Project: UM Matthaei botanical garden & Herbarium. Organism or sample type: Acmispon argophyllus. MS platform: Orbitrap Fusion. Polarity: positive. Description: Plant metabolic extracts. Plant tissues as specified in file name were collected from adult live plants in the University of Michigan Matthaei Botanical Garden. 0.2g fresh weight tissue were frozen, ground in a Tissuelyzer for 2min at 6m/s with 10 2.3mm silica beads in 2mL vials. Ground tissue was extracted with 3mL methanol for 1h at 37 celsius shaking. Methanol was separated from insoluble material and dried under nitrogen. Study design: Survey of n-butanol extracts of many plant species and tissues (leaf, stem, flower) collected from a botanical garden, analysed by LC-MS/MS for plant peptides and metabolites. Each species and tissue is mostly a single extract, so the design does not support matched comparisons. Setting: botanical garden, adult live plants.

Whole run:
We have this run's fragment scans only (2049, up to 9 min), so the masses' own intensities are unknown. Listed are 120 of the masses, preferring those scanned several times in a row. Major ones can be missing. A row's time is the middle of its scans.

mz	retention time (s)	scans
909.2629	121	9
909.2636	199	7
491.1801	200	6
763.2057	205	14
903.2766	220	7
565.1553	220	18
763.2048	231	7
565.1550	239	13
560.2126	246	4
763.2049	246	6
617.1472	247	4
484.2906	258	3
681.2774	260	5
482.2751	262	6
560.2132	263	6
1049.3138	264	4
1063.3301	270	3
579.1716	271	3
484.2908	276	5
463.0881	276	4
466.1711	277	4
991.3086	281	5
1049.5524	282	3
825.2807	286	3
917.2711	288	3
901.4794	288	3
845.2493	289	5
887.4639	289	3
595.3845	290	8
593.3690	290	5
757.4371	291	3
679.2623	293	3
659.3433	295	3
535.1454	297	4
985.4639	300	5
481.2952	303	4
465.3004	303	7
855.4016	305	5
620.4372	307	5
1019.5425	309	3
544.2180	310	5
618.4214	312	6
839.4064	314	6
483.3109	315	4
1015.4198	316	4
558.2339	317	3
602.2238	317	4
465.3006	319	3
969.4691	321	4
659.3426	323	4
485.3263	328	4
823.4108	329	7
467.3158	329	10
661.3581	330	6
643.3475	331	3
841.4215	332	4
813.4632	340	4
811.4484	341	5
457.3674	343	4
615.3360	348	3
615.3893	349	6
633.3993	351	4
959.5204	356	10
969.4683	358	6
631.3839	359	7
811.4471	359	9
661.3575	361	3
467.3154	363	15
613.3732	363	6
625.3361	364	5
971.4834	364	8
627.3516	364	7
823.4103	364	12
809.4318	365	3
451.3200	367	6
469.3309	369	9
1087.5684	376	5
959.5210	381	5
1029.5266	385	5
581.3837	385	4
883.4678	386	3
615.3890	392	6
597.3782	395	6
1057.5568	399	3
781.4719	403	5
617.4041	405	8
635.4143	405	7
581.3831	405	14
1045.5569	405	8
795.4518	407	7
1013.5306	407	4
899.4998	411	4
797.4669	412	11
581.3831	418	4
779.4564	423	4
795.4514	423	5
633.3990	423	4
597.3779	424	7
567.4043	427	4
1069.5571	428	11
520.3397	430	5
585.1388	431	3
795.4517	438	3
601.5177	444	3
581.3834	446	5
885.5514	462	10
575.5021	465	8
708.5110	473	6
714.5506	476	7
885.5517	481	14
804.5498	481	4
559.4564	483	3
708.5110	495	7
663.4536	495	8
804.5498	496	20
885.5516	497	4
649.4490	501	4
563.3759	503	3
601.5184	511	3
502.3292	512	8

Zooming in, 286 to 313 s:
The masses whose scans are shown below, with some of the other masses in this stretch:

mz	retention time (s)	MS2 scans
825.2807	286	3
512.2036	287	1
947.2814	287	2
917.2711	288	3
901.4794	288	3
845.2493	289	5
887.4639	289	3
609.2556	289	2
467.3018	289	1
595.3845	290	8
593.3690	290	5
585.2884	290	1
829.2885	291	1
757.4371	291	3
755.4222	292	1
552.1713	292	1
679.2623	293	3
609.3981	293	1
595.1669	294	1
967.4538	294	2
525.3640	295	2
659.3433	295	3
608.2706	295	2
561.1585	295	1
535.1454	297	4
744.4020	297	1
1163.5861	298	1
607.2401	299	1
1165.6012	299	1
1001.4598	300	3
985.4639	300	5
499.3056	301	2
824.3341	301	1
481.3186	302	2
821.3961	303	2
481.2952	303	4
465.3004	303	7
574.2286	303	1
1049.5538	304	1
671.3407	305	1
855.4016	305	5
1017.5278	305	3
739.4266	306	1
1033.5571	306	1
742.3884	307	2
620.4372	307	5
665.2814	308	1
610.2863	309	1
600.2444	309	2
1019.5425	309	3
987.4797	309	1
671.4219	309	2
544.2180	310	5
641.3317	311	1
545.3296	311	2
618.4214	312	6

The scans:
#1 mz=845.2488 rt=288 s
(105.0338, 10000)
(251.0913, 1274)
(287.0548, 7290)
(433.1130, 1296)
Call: The ion is C40H45O20+. Confidence 0.99. Class: Flavonoids.
Fragment ions: m/z 105.0338 C7H5O+; m/z 251.0913 C13H15O5+; m/z 287.0548 C15H11O6+; m/z 433.1130 C21H21O10+

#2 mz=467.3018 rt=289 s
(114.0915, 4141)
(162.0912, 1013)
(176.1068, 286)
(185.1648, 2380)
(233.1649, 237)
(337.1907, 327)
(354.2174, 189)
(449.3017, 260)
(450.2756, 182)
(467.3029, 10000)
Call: C27H39N4O3+; most likely C27H38N4O3 as [M+H]+. No structure assigned. Confidence 0.95.
Candidates for C27H38N4O3 [M+H]+, with the chance of each: CCC(=O)NCCCNCCCCN(CCCNC(=O)c1ccccc1)C(=O)c1ccccc1 (in silico), p=0.19; none of these, p=0.81
Fragment ions: m/z 114.0915 C6H12NO+; m/z 162.0912 C10H12NO+; m/z 176.1068 C11H14NO+; m/z 185.1648 C10H21N2O+; m/z 233.1649 C14H21N2O+; m/z 337.1907 C21H25N2O2+ (C6H14N2O lost); m/z 354.2174 C21H28N3O2+ (C6H11NO lost); m/z 450.2756 C27H36N3O3+ (NH3 lost); m/z 467.3029 C27H39N4O3+ precursor

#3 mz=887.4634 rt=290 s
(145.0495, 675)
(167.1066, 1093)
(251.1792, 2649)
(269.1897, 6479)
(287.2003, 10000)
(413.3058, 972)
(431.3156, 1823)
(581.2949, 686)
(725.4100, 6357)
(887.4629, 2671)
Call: Tentative composition C44H71O18+. This scan alone may not settle the call. Confidence 0.89.
Fragment ions: m/z 145.0495 C6H9O4+; m/z 167.1066 C10H15O2+; m/z 251.1792 C19H23+; m/z 269.1897 C19H25O+; m/z 287.2003 C19H27O2+; m/z 413.3058 C27H41O3+; m/z 431.3156 C27H43O4+; m/z 581.2949 C30H45O11+; m/z 725.4100 C38H61O13+ (C6H10O5 lost); m/z 887.4629 C44H71O18+ precursor

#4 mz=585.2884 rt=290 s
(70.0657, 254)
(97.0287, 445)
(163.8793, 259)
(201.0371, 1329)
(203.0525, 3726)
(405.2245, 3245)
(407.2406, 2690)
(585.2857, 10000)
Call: C27H46NaO12+; most likely C27H46O12 as [M+Na]+. No structure assigned. Confidence 0.99. Class: Prenol lipids.
Fragment ions: m/z 97.0287 C5H5O2+; m/z 201.0371 C6H10NaO6+; m/z 203.0525 C6H12NaO6+; m/z 405.2245 C21H34NaO6+ (C6H12O6 lost); m/z 407.2406 C21H36NaO6+ (C6H10O6 lost); m/z 585.2857 C27H46NaO12+ precursor

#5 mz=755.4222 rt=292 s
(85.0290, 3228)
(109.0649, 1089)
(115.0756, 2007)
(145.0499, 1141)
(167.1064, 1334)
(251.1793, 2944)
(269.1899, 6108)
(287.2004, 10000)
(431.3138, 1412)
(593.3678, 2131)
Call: The ion is C39H63O14+. Confidence 1.00.
Fragment ions: m/z 85.0290 C4H5O2+; m/z 109.0649 C7H9O+; m/z 115.0756 C6H11O2+; m/z 145.0499 C6H9O4+; m/z 167.1064 C10H15O2+; m/z 251.1793 C19H23+; m/z 269.1899 C19H25O+; m/z 287.2004 C19H27O2+; m/z 593.3678 C33H53O9+ (C6H10O5 lost)

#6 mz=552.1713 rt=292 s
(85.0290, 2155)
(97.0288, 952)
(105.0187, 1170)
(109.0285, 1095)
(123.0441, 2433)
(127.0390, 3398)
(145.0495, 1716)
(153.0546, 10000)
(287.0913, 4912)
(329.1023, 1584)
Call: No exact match. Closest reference: Maackiain-3-O-glucosyl-6''-O-malonate, O=C(O)CC(=O)OCC1OC(Oc2ccc3c(c2)OCC2c4cc5c(cc4OC32)OCO5)C(O)C(O)C1O ([M+NH4]+ 550.1555), shifted by +2.0157 (+H2). That gives C25H26O13 ([M+NH4]+). The link is tentative.
Fragment ions: m/z 85.0290 C4H5O2+; m/z 97.0288 C5H5O2+; m/z 105.0187 C3H5O4+; m/z 123.0441 C7H7O2+; m/z 127.0390 C6H7O3+; m/z 145.0495 C6H9O4+; m/z 153.0546 C8H9O3+; m/z 287.0913 C16H15O5+; m/z 329.1023 C18H17O6+

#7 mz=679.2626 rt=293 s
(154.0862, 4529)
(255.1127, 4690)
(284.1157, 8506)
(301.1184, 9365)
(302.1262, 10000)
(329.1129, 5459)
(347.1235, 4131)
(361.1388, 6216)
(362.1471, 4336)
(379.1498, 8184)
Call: Tentative composition C33H43O15+. Another ion of the same compound would help confirm this. Much of the strong signal is not assigned to this ion.

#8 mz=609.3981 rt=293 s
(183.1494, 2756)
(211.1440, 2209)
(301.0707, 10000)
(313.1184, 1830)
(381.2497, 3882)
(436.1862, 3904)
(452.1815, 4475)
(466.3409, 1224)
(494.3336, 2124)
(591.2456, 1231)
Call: No formula scored well. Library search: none.

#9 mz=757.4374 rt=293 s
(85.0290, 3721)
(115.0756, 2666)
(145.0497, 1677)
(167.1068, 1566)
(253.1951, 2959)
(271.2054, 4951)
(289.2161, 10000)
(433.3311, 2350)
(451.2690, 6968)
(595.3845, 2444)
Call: C39H65O14+; most likely C39H64O14 as [M+H]+. No structure assigned. Confidence 0.93. Class: Steroids and steroid derivatives.
Fragment ions: m/z 85.0290 C4H5O2+; m/z 115.0756 C6H11O2+; m/z 145.0497 C6H9O4+; m/z 167.1068 C10H15O2+; m/z 253.1951 C19H25+; m/z 271.2054 C19H27O+; m/z 289.2161 C19H29O2+; m/z 433.3311 C27H45O4+; m/z 451.2690 C25H39O7+; m/z 595.3845 C33H55O9+ (C6H10O5 lost)

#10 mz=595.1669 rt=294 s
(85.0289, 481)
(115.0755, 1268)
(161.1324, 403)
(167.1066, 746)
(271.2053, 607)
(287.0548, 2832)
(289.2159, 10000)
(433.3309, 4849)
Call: The ion is C27H31O15+.

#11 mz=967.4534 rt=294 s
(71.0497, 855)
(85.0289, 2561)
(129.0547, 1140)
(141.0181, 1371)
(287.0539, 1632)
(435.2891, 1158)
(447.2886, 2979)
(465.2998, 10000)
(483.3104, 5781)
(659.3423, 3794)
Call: C48H71O20+; most likely C48H70O20 as [M+H]+. No structure assigned. Confidence 0.89.
Fragment ions: m/z 71.0497 C4H7O+; m/z 85.0289 C4H5O2+; m/z 129.0547 C6H9O3+; m/z 141.0181 C6H5O4+; m/z 287.0539 C15H11O6+; m/z 435.2891 C29H39O3+; m/z 447.2886 C30H39O3+; m/z 465.2998 C30H41O4+; m/z 483.3104 C30H43O5+; m/z 659.3423 C36H51O11+

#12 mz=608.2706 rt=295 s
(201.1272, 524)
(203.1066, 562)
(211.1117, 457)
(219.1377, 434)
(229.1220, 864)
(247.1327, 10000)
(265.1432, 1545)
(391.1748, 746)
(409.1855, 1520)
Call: C30H42NO12+; most likely C30H38O12 as [M+NH4]+. No structure assigned. Confidence 0.96.
Fragment ions: m/z 201.1272 C14H17O+; m/z 203.1066 C13H15O2+; m/z 211.1117 C15H15O+; m/z 219.1377 C14H19O2+; m/z 229.1220 C15H17O2+; m/z 247.1327 C15H19O3+; m/z 265.1432 C15H21O4+; m/z 391.1748 C21H27O7+; m/z 409.1855 C21H29O8+ (C9H13NO4 lost)

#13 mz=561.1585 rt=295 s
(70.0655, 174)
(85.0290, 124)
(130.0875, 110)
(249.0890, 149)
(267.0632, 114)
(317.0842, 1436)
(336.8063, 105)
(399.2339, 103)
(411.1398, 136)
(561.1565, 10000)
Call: Low-mass fragments fit 85.0290 C4H5O2+, 70.0655 C4H8N+. No formula scored well. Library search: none.

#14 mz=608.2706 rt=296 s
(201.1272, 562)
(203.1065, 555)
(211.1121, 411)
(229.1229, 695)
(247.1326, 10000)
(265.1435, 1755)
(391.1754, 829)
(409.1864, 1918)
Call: C30H42NO12+; most likely C30H38O12 as [M+NH4]+. No structure assigned. Confidence 0.96.
Fragment ions: m/z 201.1272 C14H17O+; m/z 203.1065 C13H15O2+; m/z 211.1121 C15H15O+; m/z 229.1229 C15H17O2+; m/z 247.1326 C15H19O3+; m/z 265.1435 C15H21O4+; m/z 391.1754 C21H27O7+; m/z 409.1864 C21H29O8+ (C9H13NO4 lost)

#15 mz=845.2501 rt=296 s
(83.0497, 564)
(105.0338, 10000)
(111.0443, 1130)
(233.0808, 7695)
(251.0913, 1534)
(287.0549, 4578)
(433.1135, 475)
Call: The ion is C40H45O20+. Confidence 0.99. Class: Flavonoids.
Fragment ions: m/z 83.0497 C5H7O+; m/z 105.0338 C7H5O+; m/z 111.0443 C6H7O2+; m/z 233.0808 C13H13O4+; m/z 251.0913 C13H15O5+; m/z 287.0549 C15H11O6+; m/z 433.1135 C21H21O10+

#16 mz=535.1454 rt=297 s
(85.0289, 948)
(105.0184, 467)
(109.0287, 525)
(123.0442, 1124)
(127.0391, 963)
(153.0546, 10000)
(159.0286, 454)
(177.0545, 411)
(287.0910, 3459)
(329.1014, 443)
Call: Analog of Maackiain-3-O-glucosyl-6''-O-malonate (O=C(O)CC(=O)OCC1OC(Oc2ccc3c(c2)OCC2c4cc5c(cc4OC32)OCO5)C(O)C(O)C1O); mass difference +2.0157, +H2. Ion C25H27O13+, neutral C25H26O13. The formula is firmer than the structure.
Fragment ions: m/z 85.0289 C4H5O2+; m/z 105.0184 C3H5O4+; m/z 123.0442 C7H7O2+; m/z 127.0391 C6H7O3+; m/z 153.0546 C8H9O3+; m/z 159.0286 C6H7O5+; m/z 177.0545 C10H9O3+; m/z 287.0910 C16H15O5+; m/z 329.1014 C18H17O6+

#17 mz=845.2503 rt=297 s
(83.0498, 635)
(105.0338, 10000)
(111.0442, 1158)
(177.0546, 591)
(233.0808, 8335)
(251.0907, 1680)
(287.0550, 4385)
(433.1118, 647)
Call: The ion is C40H45O20+. Confidence 0.99.
Fragment ions: m/z 83.0498 C5H7O+; m/z 105.0338 C7H5O+; m/z 111.0442 C6H7O2+; m/z 177.0546 C10H9O3+; m/z 233.0808 C13H13O4+; m/z 251.0907 C13H15O5+; m/z 287.0550 C15H11O6+; m/z 433.1118 C21H21O10+

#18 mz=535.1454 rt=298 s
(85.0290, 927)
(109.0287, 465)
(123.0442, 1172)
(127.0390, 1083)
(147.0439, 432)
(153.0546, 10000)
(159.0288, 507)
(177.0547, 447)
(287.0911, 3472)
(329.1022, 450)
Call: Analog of Maackiain-3-O-glucosyl-6''-O-malonate (O=C(O)CC(=O)OCC1OC(Oc2ccc3c(c2)OCC2c4cc5c(cc4OC32)OCO5)C(O)C(O)C1O); mass difference +2.0157, +H2. So [M+H]+ of C25H26O13. Treat the relationship as a lead only.
Fragment ions: m/z 85.0290 C4H5O2+; m/z 123.0442 C7H7O2+; m/z 127.0390 C6H7O3+; m/z 147.0439 C9H7O2+; m/z 153.0546 C8H9O3+; m/z 159.0288 C6H7O5+; m/z 177.0547 C10H9O3+; m/z 287.0911 C16H15O5+; m/z 329.1022 C18H17O6+

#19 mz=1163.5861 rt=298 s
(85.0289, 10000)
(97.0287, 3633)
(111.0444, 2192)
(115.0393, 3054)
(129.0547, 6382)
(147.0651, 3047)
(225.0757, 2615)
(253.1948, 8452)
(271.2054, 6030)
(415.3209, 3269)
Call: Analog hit: Protodioscin | CC(CCC1(O)OC2CC3C4CC=C5CC(OC6OC(CO)C(OC7OC(C)C(O)C(O)C7O)C(O)C6OC6OC(C)C(O)C(O)C6O)CCC5(C)C4CCC3(C)C2C1C)COC1OC(CO)C(O)C(O)C1O | [M+H-H2O]+ | delta +132.0423 | +C5H8O4. That gives C56H91O25+. Reads as a pentose added. The link is tentative.
Fragment ions: m/z 85.0289 C4H5O2+; m/z 97.0287 C5H5O2+; m/z 111.0444 C6H7O2+; m/z 129.0547 C6H9O3+; m/z 147.0651 C6H11O4+; m/z 253.1948 C19H25+; m/z 271.2054 C19H27O+; m/z 415.3209 C27H43O3+

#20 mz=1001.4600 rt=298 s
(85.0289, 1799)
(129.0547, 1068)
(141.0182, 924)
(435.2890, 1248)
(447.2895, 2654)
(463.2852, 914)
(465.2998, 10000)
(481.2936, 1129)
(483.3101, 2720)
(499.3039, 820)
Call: C48H73O22+; most likely C48H72O22 as [M+H]+. No structure assigned. Confidence 0.80.
Fragment ions: m/z 85.0289 C4H5O2+; m/z 129.0547 C6H9O3+; m/z 141.0182 C6H5O4+; m/z 435.2890 C29H39O3+; m/z 447.2895 C30H39O3+; m/z 463.2852 C30H39O4+; m/z 465.2998 C30H41O4+; m/z 481.2936 C30H41O5+; m/z 483.3101 C30H43O5+; m/z 499.3039 C30H43O6+

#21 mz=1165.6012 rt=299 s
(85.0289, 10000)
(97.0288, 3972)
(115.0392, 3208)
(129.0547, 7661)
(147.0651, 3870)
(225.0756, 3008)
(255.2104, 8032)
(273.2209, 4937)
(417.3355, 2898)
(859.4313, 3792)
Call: C56H93O25+; most likely C56H92O25 as [M+H]+. No structure assigned. Confidence 0.82.
Fragment ions: m/z 85.0289 C4H5O2+; m/z 97.0288 C5H5O2+; m/z 115.0392 C5H7O3+; m/z 129.0547 C6H9O3+; m/z 147.0651 C6H11O4+; m/z 225.0756 C11H13O5+; m/z 255.2104 C19H27+; m/z 273.2209 C19H29O+; m/z 417.3355 C27H45O3+; m/z 859.4313 C42H67O18+

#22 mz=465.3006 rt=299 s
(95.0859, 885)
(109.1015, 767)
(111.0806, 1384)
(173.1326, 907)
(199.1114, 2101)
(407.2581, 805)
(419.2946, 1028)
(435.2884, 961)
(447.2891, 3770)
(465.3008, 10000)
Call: The ion is C30H41O4+. Confidence 0.99.
Fragment ions: m/z 95.0859 C7H11+; m/z 109.1015 C8H13+; m/z 111.0806 C7H11O+; m/z 173.1326 C13H17+; m/z 199.1114 C14H15O+; m/z 407.2581 C27H35O3+ (C3H6O lost); m/z 419.2946 C29H39O2+ (CH2O2 lost); m/z 435.2884 C29H39O3+ (CH2O lost); m/z 447.2891 C30H39O3+ (H2O lost); m/z 465.3008 C30H41O4+ precursor

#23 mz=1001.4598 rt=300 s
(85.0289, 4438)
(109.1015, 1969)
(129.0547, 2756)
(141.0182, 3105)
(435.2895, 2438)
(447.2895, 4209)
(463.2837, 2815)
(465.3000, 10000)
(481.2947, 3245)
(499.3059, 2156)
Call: The ion is C48H73O22+. Confidence 0.98.
Fragment ions: m/z 85.0289 C4H5O2+; m/z 109.1015 C8H13+; m/z 129.0547 C6H9O3+; m/z 141.0182 C6H5O4+; m/z 435.2895 C29H39O3+; m/z 447.2895 C30H39O3+; m/z 463.2837 C30H39O4+; m/z 465.3000 C30H41O4+; m/z 481.2947 C30H41O5+; m/z 499.3059 C30H43O6+

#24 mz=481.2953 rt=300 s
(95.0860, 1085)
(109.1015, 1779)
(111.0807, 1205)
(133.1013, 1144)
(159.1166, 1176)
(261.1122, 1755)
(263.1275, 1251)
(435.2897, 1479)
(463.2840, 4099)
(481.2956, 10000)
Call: Formula only (level 4): ion C30H41O5+; adduct uncertain.
Fragment ions: m/z 95.0860 C7H11+; m/z 109.1015 C8H13+; m/z 111.0807 C7H11O+; m/z 133.1013 C10H13+; m/z 159.1166 C12H15+; m/z 261.1122 C15H17O4+; m/z 263.1275 C15H19O4+; m/z 435.2897 C29H39O3+ (CH2O2 lost); m/z 463.2840 C30H39O4+ (H2O lost); m/z 481.2956 C30H41O5+ precursor

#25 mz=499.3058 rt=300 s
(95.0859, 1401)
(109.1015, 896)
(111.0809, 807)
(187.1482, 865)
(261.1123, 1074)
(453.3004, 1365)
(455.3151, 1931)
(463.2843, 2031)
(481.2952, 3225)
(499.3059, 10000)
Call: The ion is C30H43O6+. Confidence 1.00.
Fragment ions: m/z 95.0859 C7H11+; m/z 109.1015 C8H13+; m/z 111.0809 C7H11O+; m/z 187.1482 C14H19+; m/z 261.1123 C15H17O4+; m/z 453.3004 C29H41O4+ (CH2O2 lost); m/z 455.3151 C29H43O4+ (CO2 lost); m/z 463.2843 C30H39O4+ (2 H2O lost); m/z 481.2952 C30H41O5+ (H2O lost); m/z 499.3059 C30H43O6+ precursor

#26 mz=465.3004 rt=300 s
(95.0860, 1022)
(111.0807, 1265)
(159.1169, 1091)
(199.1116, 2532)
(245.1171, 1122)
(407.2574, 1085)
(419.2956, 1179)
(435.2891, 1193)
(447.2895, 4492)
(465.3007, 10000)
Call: The ion is C30H41O4+. Confidence 0.93.
Fragment ions: m/z 95.0860 C7H11+; m/z 111.0807 C7H11O+; m/z 159.1169 C12H15+; m/z 199.1116 C14H15O+; m/z 245.1171 C15H17O3+; m/z 407.2574 C27H35O3+ (C3H6O lost); m/z 419.2956 C29H39O2+ (CH2O2 lost); m/z 435.2891 C29H39O3+ (CH2O lost); m/z 447.2895 C30H39O3+ (H2O lost); m/z 465.3007 C30H41O4+ precursor

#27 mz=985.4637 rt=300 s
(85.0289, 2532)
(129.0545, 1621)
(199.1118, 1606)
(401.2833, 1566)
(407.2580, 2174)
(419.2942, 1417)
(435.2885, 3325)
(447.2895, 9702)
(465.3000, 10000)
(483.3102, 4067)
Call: C48H73O21+; most likely C48H72O21 as [M+H]+. No structure assigned. Confidence 0.84.
Fragment ions: m/z 85.0289 C4H5O2+; m/z 129.0545 C6H9O3+; m/z 199.1118 C14H15O+; m/z 401.2833 C29H37O+; m/z 407.2580 C27H35O3+; m/z 419.2942 C29H39O2+; m/z 435.2885 C29H39O3+; m/z 447.2895 C30H39O3+; m/z 465.3000 C30H41O4+; m/z 483.3102 C30H43O5+

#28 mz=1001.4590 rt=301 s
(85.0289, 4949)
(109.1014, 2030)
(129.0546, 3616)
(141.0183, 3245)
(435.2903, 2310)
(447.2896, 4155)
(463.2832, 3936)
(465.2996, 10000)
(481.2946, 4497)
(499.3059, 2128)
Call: The ion is C48H73O22+. Confidence 0.98.
Fragment ions: m/z 85.0289 C4H5O2+; m/z 109.1014 C8H13+; m/z 129.0546 C6H9O3+; m/z 141.0183 C6H5O4+; m/z 435.2903 C29H39O3+; m/z 447.2896 C30H39O3+; m/z 463.2832 C30H39O4+; m/z 465.2996 C30H41O4+; m/z 481.2946 C30H41O5+; m/z 499.3059 C30H43O6+

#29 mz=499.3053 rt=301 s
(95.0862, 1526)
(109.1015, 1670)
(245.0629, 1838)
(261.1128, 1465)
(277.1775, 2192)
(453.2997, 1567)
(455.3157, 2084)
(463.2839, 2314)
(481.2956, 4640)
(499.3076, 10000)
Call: The ion is C30H43O6+. Confidence 1.00.
Fragment ions: m/z 95.0862 C7H11+; m/z 109.1015 C8H13+; m/z 261.1128 C15H17O4+; m/z 453.2997 C29H41O4+ (CH2O2 lost); m/z 455.3157 C29H43O4+ (CO2 lost); m/z 463.2839 C30H39O4+ (2 H2O lost); m/z 481.2956 C30H41O5+ (H2O lost); m/z 499.3076 C30H43O6+ precursor

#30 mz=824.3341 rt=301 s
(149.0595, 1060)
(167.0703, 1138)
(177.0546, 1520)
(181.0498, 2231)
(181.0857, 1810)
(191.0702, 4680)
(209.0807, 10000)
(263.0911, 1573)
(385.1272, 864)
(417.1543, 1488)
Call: C39H54NO18+; most likely C39H50O18 as [M+NH4]+. No structure assigned. Confidence 0.98. Class: Lignan glycosides.
Candidates for C39H50O18 [M+NH4]+, with the chance of each: COc1cc(C2OCC3C(c4cc(OC)c(OC(CO)C(O)c5cc(OC)c(OC6OC(CO)C(O)C(O)C6O)c(OC)c5)c(OC)c4)OCC23)cc(OC)c1O, p=0.09; COc1cc(C(O)C(CO)Oc2c(OC)cc(C3OCC4C(c5cc(OC)c(OC6OC(CO)C(O)C(O)C6O)c(OC)c5)OCC34)cc2OC)cc(OC)c1O, p=0.07; none of these, p=0.84
Fragment ions: m/z 149.0595 C9H9O2+; m/z 167.0703 C9H11O3+; m/z 177.0546 C10H9O3+; m/z 181.0498 C9H9O4+; m/z 181.0857 C10H13O3+; m/z 191.0702 C11H11O3+; m/z 209.0807 C11H13O4+; m/z 263.0911 C14H15O5+; m/z 385.1272 C21H21O7+; m/z 417.1543 C22H25O8+

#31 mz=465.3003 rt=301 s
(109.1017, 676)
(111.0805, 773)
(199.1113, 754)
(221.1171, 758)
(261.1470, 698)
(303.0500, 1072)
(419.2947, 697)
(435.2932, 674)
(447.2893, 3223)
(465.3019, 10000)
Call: The ion is C30H41O4+. Confidence 0.99.
Fragment ions: m/z 109.1017 C8H13+; m/z 111.0805 C7H11O+; m/z 199.1113 C14H15O+; m/z 221.1171 C13H17O3+; m/z 419.2947 C29H39O2+ (CH2O2 lost); m/z 447.2893 C30H39O3+ (H2O lost); m/z 465.3019 C30H41O4+ precursor

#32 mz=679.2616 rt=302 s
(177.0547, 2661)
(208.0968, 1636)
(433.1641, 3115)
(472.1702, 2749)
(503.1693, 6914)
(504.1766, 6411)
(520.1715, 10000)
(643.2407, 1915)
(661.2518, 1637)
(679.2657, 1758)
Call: Mass differences fit H2O to 661.2518, 2 H2O to 643.2407. Tentative formulas, best first: C34H39N4O11+, score 0.12. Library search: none.

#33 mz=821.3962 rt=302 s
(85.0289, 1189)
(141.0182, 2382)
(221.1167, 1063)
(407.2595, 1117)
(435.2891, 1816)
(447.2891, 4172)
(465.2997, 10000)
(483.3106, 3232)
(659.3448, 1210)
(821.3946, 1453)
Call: The ion is C42H61O16+. Confidence 0.98.
Fragment ions: m/z 85.0289 C4H5O2+; m/z 141.0182 C6H5O4+; m/z 221.1167 C13H17O3+; m/z 407.2595 C27H35O3+; m/z 435.2891 C29H39O3+; m/z 447.2891 C30H39O3+; m/z 465.2997 C30H41O4+; m/z 483.3106 C30H43O5+; m/z 659.3448 C36H51O11+ (C6H10O5 lost); m/z 821.3946 C42H61O16+ precursor

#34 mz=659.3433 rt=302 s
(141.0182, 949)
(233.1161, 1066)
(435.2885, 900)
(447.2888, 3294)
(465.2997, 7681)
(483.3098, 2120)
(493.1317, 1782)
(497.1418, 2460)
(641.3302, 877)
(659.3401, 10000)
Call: The ion is C36H51O11+. Confidence 0.97.
Fragment ions: m/z 141.0182 C6H5O4+; m/z 435.2885 C29H39O3+; m/z 447.2888 C30H39O3+; m/z 465.2997 C30H41O4+ (C6H10O7 lost); m/z 483.3098 C30H43O5+ (C6H8O6 lost); m/z 641.3302 C36H49O10+ (H2O lost); m/z 659.3401 C36H51O11+ precursor

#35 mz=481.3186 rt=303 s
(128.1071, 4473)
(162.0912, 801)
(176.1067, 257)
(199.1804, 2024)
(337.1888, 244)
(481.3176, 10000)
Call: Tentative formulas, best first: C28H41N4O3+, score 0.15. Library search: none.

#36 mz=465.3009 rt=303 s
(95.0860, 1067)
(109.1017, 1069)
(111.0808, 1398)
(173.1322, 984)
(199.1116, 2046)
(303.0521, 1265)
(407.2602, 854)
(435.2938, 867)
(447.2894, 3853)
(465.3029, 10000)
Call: The ion is C30H41O4+. Confidence 0.99.
Fragment ions: m/z 95.0860 C7H11+; m/z 109.1017 C8H13+; m/z 111.0808 C7H11O+; m/z 173.1322 C13H17+; m/z 199.1116 C14H15O+; m/z 407.2602 C27H35O3+ (C3H6O lost); m/z 447.2894 C30H39O3+ (H2O lost); m/z 465.3029 C30H41O4+ precursor

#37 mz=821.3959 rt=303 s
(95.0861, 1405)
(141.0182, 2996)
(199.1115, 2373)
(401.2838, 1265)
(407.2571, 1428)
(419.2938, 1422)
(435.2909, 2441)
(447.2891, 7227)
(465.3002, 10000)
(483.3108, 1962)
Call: The ion is C42H61O16+. Confidence 0.98.
Fragment ions: m/z 95.0861 C7H11+; m/z 141.0182 C6H5O4+; m/z 199.1115 C14H15O+; m/z 401.2838 C29H37O+; m/z 407.2571 C27H35O3+; m/z 419.2938 C29H39O2+; m/z 435.2909 C29H39O3+; m/z 447.2891 C30H39O3+; m/z 465.3002 C30H41O4+; m/z 483.3108 C30H43O5+

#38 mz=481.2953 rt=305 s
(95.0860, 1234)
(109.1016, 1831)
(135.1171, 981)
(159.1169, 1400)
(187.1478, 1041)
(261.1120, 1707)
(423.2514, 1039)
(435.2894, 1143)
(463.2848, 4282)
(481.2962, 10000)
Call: The ion is C30H41O5+. Confidence 1.00.
Fragment ions: m/z 95.0860 C7H11+; m/z 109.1016 C8H13+; m/z 135.1171 C10H15+; m/z 159.1169 C12H15+; m/z 187.1478 C14H19+; m/z 261.1120 C15H17O4+; m/z 423.2514 C27H35O4+ (C3H6O lost); m/z 435.2894 C29H39O3+ (CH2O2 lost); m/z 463.2848 C30H39O4+ (H2O lost); m/z 481.2962 C30H41O5+ precursor

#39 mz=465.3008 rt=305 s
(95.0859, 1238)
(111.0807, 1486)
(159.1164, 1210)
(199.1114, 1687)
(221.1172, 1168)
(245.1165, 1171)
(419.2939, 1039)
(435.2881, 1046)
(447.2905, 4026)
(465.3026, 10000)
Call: The ion is C30H41O4+. Confidence 0.93.
Fragment ions: m/z 95.0859 C7H11+; m/z 111.0807 C7H11O+; m/z 159.1164 C12H15+; m/z 199.1114 C14H15O+; m/z 221.1172 C13H17O3+; m/z 245.1165 C15H17O3+; m/z 419.2939 C29H39O2+ (CH2O2 lost); m/z 435.2881 C29H39O3+ (CH2O lost); m/z 447.2905 C30H39O3+ (H2O lost); m/z 465.3026 C30H41O4+ precursor

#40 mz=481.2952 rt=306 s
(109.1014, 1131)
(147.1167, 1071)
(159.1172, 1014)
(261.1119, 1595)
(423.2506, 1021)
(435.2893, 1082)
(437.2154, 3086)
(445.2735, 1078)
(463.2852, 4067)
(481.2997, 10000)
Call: Mass differences fit H2O to 463.2852, 2 H2O to 445.2735, CH2O2 to 435.2893. Low-mass fragments fit 159.1172 C12H15+, 147.1167 C11H15+, 109.1014 C8H13+. No formula scored well. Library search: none.

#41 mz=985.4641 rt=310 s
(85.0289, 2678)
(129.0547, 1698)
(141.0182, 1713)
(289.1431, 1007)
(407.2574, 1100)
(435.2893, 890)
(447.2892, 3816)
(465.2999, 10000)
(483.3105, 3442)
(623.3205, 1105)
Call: C48H73O21+; most likely C48H72O21 as [M+H]+. No structure assigned. Confidence 0.87.
Fragment ions: m/z 85.0289 C4H5O2+; m/z 129.0547 C6H9O3+; m/z 141.0182 C6H5O4+; m/z 289.1431 C17H21O4+; m/z 407.2574 C27H35O3+; m/z 435.2893 C29H39O3+; m/z 447.2892 C30H39O3+; m/z 465.2999 C30H41O4+; m/z 483.3105 C30H43O5+; m/z 623.3205 C36H47O9+

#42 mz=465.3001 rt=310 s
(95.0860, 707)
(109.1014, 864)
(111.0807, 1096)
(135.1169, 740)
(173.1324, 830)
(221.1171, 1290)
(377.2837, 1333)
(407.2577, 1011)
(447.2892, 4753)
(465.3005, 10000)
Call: The ion is C30H41O4+. Confidence 0.99.
Fragment ions: m/z 95.0860 C7H11+; m/z 109.1014 C8H13+; m/z 111.0807 C7H11O+; m/z 135.1169 C10H15+; m/z 173.1324 C13H17+; m/z 221.1171 C13H17O3+; m/z 377.2837 C27H37O+ (C3H4O3 lost); m/z 407.2577 C27H35O3+ (C3H6O lost); m/z 447.2892 C30H39O3+ (H2O lost); m/z 465.3005 C30H41O4+ precursor

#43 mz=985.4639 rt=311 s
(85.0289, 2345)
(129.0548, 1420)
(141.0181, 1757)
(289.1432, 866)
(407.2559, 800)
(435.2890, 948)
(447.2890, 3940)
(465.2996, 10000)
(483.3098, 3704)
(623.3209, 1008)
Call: C48H73O21+; most likely C48H72O21 as [M+H]+. No structure assigned. Confidence 0.87.
Fragment ions: m/z 85.0289 C4H5O2+; m/z 129.0548 C6H9O3+; m/z 141.0181 C6H5O4+; m/z 289.1432 C17H21O4+; m/z 435.2890 C29H39O3+; m/z 447.2890 C30H39O3+; m/z 465.2996 C30H41O4+; m/z 483.3098 C30H43O5+; m/z 623.3209 C36H47O9+

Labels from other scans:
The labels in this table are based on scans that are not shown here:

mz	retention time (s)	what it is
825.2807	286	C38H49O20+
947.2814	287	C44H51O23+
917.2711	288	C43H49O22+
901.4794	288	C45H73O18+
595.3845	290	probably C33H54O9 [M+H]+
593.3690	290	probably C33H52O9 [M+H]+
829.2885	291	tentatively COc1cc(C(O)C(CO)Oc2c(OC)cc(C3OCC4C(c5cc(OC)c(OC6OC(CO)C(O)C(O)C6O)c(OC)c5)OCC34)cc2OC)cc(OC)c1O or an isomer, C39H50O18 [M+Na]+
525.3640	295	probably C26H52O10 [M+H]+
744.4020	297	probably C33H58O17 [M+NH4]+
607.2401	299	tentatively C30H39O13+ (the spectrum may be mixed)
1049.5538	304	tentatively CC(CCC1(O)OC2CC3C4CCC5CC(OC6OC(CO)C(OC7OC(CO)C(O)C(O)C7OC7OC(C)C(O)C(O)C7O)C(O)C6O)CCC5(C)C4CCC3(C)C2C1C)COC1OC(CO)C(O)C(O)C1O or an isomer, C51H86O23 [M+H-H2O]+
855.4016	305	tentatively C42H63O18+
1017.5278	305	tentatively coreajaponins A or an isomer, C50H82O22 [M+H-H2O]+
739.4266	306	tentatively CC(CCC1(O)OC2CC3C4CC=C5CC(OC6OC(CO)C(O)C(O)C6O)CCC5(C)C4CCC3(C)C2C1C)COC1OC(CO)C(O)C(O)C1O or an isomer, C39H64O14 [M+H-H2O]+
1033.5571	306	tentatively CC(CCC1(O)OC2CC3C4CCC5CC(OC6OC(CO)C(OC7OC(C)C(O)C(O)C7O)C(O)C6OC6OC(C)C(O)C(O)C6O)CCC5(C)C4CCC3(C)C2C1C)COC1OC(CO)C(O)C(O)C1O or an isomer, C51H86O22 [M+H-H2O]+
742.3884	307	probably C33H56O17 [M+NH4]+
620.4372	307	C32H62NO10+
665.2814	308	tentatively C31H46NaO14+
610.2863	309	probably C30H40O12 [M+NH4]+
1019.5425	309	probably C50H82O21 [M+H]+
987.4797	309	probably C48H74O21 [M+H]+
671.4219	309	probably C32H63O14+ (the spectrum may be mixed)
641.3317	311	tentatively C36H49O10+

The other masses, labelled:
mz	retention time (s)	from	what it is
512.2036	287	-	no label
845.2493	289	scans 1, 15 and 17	C40H45O20+
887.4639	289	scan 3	tentatively C44H71O18+
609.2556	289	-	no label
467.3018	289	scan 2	probably C27H38N4O3 [M+H]+
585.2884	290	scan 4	probably C27H46O12 [M+Na]+
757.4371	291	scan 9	probably C39H64O14 [M+H]+
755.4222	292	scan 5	C39H63O14+
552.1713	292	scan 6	probably C25H26O13 [M+NH4]+
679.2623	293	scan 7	tentatively C33H43O15+ (the spectrum may be mixed)
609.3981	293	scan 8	no label
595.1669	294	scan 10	probably C27H31O15+
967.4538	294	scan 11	probably C48H70O20 [M+H]+
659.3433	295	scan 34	C36H51O11+
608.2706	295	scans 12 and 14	probably C30H38O12 [M+NH4]+
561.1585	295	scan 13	no label
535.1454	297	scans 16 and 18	probably C25H26O13 [M+H]+
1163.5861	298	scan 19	C56H91O25+
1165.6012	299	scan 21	probably C56H92O25 [M+H]+
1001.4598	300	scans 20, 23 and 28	probably C48H72O22 [M+H]+
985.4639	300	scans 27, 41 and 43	probably C48H72O21 [M+H]+
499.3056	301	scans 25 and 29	C30H43O6+
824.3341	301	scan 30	probably C39H50O18 [M+NH4]+
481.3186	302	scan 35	no label
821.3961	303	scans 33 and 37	C42H61O16+
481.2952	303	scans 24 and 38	C30H41O5+
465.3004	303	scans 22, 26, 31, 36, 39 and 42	C30H41O4+
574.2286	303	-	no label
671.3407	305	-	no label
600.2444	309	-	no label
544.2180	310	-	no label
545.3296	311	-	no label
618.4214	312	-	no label